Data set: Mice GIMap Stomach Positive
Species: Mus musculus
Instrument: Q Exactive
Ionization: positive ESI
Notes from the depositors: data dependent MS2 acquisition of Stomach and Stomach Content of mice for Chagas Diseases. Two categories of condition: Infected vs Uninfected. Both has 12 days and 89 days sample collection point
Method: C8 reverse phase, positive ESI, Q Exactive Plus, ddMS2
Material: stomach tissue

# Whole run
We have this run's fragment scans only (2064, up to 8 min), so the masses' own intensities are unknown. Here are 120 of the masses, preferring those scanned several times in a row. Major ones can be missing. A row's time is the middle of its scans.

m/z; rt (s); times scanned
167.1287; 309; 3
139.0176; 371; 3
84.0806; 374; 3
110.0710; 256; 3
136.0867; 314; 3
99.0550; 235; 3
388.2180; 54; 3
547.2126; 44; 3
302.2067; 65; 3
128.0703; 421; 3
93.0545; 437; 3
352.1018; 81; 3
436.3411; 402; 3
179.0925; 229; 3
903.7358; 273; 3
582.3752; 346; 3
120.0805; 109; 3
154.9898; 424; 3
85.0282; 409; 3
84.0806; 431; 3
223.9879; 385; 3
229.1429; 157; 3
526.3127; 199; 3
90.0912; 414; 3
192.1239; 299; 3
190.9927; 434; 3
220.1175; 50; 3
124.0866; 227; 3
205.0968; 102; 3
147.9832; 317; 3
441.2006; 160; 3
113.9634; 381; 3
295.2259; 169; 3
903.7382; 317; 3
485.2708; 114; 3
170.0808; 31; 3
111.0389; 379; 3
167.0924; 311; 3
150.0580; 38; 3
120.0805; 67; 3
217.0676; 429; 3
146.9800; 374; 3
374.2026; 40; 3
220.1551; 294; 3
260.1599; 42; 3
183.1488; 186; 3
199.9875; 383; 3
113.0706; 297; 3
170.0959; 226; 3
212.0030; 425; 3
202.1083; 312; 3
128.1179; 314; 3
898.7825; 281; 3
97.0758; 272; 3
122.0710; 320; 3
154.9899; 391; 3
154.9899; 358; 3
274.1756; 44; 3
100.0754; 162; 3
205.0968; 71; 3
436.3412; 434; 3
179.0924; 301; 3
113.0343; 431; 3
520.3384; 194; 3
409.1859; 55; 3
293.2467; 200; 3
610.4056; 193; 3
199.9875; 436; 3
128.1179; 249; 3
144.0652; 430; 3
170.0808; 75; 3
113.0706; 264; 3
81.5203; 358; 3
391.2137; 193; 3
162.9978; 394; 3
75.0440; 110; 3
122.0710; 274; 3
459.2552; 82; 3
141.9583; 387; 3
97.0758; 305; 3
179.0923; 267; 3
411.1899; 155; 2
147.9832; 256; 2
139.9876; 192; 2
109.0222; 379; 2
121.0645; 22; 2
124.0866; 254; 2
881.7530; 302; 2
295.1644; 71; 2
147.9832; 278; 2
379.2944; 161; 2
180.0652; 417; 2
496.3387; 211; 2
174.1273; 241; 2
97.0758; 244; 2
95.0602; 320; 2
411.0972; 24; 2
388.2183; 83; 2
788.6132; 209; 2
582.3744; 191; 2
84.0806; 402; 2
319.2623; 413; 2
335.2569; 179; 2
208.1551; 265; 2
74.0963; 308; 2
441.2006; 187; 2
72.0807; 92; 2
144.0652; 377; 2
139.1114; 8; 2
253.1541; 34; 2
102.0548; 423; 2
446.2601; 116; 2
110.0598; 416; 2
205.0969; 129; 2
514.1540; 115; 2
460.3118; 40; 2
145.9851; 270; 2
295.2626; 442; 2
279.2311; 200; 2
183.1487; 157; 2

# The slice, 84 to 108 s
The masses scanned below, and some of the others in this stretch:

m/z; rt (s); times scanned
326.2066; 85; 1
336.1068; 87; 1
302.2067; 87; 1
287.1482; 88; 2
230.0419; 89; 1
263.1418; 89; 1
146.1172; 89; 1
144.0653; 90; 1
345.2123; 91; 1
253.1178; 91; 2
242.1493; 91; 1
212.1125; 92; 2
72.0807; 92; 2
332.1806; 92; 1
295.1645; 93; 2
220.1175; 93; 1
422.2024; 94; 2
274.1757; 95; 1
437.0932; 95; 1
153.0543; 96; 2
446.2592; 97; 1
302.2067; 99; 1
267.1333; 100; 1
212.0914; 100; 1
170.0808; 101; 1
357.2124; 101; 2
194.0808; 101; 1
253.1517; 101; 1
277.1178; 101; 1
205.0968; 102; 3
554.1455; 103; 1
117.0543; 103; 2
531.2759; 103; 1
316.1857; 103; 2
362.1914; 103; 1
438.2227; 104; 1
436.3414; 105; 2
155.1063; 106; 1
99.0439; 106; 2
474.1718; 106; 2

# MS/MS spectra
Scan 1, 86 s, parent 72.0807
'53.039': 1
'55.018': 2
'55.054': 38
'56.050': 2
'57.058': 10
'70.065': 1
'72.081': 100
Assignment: Composition C4H10N+; not identified further. Possibly formed in the source.

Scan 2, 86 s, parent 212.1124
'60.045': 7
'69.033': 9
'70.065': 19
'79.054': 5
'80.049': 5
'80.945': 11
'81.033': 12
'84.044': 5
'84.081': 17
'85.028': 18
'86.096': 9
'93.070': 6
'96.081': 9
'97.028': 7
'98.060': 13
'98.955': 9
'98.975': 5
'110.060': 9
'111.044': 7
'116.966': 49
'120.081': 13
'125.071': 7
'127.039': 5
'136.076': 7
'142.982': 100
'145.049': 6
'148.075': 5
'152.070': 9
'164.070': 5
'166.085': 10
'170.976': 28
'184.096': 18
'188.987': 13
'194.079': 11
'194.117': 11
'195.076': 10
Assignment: Ion formula probably C7H18NO6+. Much of the strong signal is not assigned to this ion.

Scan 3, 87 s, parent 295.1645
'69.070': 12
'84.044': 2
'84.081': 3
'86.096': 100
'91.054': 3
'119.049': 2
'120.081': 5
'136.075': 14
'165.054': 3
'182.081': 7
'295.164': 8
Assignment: [M+H]+ of C15H22N2O4; a weak lead is H-Leu-Tyr-OH, CC(C)CC(N)C(=O)NC(Cc1ccc(O)cc1)C(=O)O or something close to it. Class: Carboxylic acids and derivatives.

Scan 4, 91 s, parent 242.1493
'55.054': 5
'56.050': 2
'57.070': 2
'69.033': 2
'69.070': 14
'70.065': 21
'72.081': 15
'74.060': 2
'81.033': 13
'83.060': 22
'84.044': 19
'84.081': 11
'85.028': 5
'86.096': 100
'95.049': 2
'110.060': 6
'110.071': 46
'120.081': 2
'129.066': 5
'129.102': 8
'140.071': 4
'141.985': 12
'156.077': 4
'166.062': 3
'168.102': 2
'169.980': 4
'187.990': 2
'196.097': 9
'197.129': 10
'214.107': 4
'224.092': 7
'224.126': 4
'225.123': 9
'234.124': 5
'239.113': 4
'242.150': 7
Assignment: Composition C11H20N3O3+; not identified further. Class: Carboxylic acids and derivatives.

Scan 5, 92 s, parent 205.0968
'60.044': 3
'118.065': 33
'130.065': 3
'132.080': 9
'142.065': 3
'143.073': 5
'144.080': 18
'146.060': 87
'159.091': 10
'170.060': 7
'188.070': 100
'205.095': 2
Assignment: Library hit: Tryptophan; C11H12N2O2; [M+H]+; NC(Cc1c[nH]c2ccccc12)C(=O)O. Stereochemistry is not determined. Class: Organoheterocyclic compounds > Indoles and derivatives.

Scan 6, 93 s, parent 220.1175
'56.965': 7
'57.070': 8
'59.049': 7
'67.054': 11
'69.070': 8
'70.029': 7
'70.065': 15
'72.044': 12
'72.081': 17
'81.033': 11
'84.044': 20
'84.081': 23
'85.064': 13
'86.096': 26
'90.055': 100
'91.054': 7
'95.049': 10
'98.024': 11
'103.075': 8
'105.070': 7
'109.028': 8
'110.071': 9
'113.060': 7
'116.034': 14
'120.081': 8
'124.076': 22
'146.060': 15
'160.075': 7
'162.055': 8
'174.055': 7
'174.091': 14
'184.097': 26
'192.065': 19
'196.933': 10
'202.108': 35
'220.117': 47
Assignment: C9H17NO5, [M+H]+: pantothenic acid or an isomer (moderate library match). CC(C)(CO)C(O)C(=O)NCCC(=O)O

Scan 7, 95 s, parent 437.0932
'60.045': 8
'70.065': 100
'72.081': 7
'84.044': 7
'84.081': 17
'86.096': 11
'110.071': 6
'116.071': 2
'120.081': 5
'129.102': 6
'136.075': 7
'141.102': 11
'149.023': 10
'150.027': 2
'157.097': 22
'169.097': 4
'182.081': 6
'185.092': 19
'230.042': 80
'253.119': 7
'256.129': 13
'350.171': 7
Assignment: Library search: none. Formula candidates: C17H17N4O10+, score 0.56; C18H21N4O5S2+, score 0.16. Top candidate: [M+H]+ of C17H16N4O10. Fragments with one fitting formula: 157.097 C7H13N2O2+, 141.102 C7H13N2O+, 86.096 C5H12N+, 84.081 C5H10N+, 70.065 C4H8N+. Possible markers: 84.081 (lysine or pipecolate immonium), 70.065 (proline immonium).

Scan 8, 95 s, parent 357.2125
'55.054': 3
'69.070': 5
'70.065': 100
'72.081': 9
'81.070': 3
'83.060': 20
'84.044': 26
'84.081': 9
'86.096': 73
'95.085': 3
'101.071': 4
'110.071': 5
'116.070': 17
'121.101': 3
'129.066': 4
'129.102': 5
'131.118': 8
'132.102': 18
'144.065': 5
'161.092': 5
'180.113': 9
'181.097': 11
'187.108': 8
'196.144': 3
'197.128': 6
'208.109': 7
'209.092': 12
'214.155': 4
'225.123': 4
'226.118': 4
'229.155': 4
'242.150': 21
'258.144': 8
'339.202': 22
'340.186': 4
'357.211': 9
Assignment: Ion C16H29N4O5+, likely [M+H]+ of C16H28N4O5; structure open.
Ranked candidates for C16H28N4O5 [M+H]+: Gln-Pro-Ile, CCC(C)C(NC(=O)C1CCCN1C(=O)C(N)CCC(N)=O)C(=O)O: 0.11; Gln-Ile-Pro, CCC(C)C(NC(=O)C(N)CCC(N)=O)C(=O)N1CCCC1C(=O)O: 0.06; something else: 0.83

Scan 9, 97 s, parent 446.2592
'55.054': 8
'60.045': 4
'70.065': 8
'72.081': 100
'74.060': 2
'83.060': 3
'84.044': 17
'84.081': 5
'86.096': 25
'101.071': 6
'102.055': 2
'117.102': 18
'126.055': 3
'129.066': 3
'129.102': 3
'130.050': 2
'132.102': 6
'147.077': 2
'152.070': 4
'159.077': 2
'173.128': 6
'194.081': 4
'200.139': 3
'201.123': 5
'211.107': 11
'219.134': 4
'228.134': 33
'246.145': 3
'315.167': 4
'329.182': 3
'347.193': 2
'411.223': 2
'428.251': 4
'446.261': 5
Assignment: Ion C19H36N5O7+, likely [M+H]+ of C19H35N5O7; structure open.
Ranked candidates for C19H35N5O7 [M+H]+: CC(C)CC(NC(=O)C(CO)NC(=O)C(CCC(N)=O)NC(=O)C(N)C(C)C)C(=O)O (in silico): 0.10; CCC(C)C(NC(=O)C(CO)NC(=O)C(CCC(N)=O)NC(=O)C(N)C(C)C)C(=O)O (in silico): 0.05; something else: 0.85

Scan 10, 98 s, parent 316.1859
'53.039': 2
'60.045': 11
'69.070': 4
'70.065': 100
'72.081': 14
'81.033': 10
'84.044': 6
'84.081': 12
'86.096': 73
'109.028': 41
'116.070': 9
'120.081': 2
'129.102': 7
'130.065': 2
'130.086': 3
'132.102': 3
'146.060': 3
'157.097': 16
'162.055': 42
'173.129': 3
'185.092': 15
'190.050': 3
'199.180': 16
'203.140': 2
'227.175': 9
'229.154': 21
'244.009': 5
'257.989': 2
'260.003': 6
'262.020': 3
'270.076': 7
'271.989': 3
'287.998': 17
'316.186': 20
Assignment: Ion C14H26N3O5+, likely [M+H]+ of C14H25N3O5; structure open.
Ranked candidates for C14H25N3O5 [M+H]+: Ser-Pro-Ile, CCC(C)C(NC(=O)C1CCCN1C(=O)C(N)CO)C(=O)O: 0.55; Ser-Pro-Leu, CC(C)CC(NC(=O)C1CCCN1C(=O)C(N)CO)C(=O)O: 0.10; something else: 0.35

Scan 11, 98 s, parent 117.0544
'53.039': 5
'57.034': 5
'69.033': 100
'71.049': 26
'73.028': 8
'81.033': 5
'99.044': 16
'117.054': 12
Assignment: Ion C5H9O3+, likely [M+H]+ of C5H8O3; structure open.
Ranked candidates: 3,7-dioxabicyclo[4.1.0]heptan-5-ol, OC1COCC2OC12 as [M+H]+: 0.05; 2,5-Anhydro-xylitol, OCC1OCC(O)C1O as [M+H-H2O]+: 0.04; 2-(hydroxymethyl)-2,3-dihydrofuran-3-ol, OCC1OC=CC1O as [M+H]+: 0.04; 2,6-dioxabicyclo[3.2.0]heptan-4-ol, OC1COC2COC12 as [M+H]+: 0.03; something else: 0.84

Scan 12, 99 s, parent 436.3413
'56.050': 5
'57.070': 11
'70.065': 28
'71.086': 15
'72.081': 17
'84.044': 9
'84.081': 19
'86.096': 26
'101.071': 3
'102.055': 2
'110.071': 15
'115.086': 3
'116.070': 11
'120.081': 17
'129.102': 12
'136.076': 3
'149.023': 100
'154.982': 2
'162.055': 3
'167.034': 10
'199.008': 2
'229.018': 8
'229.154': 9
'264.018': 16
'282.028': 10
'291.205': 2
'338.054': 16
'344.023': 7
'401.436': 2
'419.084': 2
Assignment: Composition C26H46NO4+; not identified further.

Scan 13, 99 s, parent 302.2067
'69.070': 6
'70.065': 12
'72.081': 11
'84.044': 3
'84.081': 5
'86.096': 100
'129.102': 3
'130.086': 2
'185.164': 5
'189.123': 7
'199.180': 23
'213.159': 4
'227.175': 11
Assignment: Ion C14H28N3O4+, likely [M+H]+ of C14H27N3O4; structure open.

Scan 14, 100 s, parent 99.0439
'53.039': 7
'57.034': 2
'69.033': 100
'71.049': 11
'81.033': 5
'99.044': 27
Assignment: Composition C5H7O2+; not identified further.

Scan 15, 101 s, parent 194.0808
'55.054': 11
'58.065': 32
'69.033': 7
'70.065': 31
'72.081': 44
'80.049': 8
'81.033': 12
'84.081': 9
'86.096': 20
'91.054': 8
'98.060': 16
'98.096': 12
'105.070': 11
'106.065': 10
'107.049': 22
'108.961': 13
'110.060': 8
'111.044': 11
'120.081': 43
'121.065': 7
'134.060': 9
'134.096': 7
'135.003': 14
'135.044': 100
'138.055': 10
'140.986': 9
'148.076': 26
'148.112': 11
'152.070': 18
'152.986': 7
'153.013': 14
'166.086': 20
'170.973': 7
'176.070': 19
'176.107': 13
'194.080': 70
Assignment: Composition C10H12NO3+; not identified further.
Ranked candidates for C10H11NO3 [M+H]+: N-acetyl-alpha-phenylglycine, CC(=O)NC(C(=O)O)c1ccccc1: 0.24; N-[(E)-2-(2,5-dihydroxyphenyl)ethenyl]-N-methylformamide, CN(C=O)C=Cc1cc(O)ccc1O: 0.09; N-[(E)-2-(2,5-dihydroxyphenyl)ethenyl]acetamide, CC(=O)NC=Cc1cc(O)ccc1O: 0.04; something else: 0.63

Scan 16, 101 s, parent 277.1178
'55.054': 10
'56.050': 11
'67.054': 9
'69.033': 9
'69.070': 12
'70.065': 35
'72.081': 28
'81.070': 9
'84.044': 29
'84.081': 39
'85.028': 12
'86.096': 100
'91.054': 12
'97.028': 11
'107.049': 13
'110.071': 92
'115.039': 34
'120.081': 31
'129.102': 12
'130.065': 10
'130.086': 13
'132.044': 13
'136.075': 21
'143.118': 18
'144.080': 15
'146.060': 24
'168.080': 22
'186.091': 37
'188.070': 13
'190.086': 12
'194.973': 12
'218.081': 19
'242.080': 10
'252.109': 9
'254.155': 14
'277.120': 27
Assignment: Ion formula probably C14H17N2O4+.

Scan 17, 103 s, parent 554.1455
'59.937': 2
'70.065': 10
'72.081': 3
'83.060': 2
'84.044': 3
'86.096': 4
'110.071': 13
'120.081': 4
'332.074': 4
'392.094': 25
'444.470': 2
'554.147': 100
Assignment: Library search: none. Formula candidates: C20H32N3O11S2+, score 0.09. Precursor loses C6H10O5 to 392.094. Fragments with one fitting formula: 120.081 C8H10N+, 110.071 C5H8N3+, 86.096 C5H12N+, 84.044 C4H6NO+, 70.065 C4H8N+. Possible markers: 120.081 (phenylalanine immonium), 110.071 (histidine immonium), 86.096 (leucine or isoleucine immonium).

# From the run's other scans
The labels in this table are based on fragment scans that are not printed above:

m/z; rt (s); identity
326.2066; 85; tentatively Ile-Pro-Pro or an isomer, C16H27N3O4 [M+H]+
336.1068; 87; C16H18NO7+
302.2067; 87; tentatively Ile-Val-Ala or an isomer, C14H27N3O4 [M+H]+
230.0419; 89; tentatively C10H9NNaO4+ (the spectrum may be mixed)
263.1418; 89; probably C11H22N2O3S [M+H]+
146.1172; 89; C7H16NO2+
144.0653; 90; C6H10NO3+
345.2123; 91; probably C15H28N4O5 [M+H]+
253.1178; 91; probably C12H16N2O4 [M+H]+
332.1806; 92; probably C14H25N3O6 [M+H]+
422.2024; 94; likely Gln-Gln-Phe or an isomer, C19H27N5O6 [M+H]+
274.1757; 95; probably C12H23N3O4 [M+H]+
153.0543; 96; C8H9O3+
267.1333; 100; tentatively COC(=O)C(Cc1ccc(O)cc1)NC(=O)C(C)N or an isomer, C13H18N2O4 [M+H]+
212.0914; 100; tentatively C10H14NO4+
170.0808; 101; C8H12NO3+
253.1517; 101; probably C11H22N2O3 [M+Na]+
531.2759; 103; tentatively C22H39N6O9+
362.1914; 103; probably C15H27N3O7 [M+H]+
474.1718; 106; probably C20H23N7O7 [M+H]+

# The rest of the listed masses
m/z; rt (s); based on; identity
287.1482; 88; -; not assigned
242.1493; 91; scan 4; C11H20N3O3+
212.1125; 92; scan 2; tentatively C7H18NO6+ (the spectrum may be mixed)
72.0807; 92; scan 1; C4H10N+
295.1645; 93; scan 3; tentatively H-Leu-Tyr-OH or an isomer, C15H22N2O4 [M+H]+
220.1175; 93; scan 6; tentatively pantothenic acid or an isomer, C9H17NO5 [M+H]+
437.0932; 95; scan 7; not assigned
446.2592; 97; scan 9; probably C19H35N5O7 [M+H]+
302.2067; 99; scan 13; probably C14H27N3O4 [M+H]+
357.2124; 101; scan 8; probably C16H28N4O5 [M+H]+
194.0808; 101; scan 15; C10H12NO3+
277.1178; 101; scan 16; tentatively C14H17N2O4+
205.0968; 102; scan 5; putatively Tryptophan, C11H12N2O2 [M+H]+
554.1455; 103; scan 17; not assigned
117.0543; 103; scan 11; probably C5H8O3 [M+H]+
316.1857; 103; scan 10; probably C14H25N3O5 [M+H]+
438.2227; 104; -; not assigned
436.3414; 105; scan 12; C26H46NO4+
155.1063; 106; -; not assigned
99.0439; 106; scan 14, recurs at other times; C5H7O2+ (perhaps background, or a peak's tail)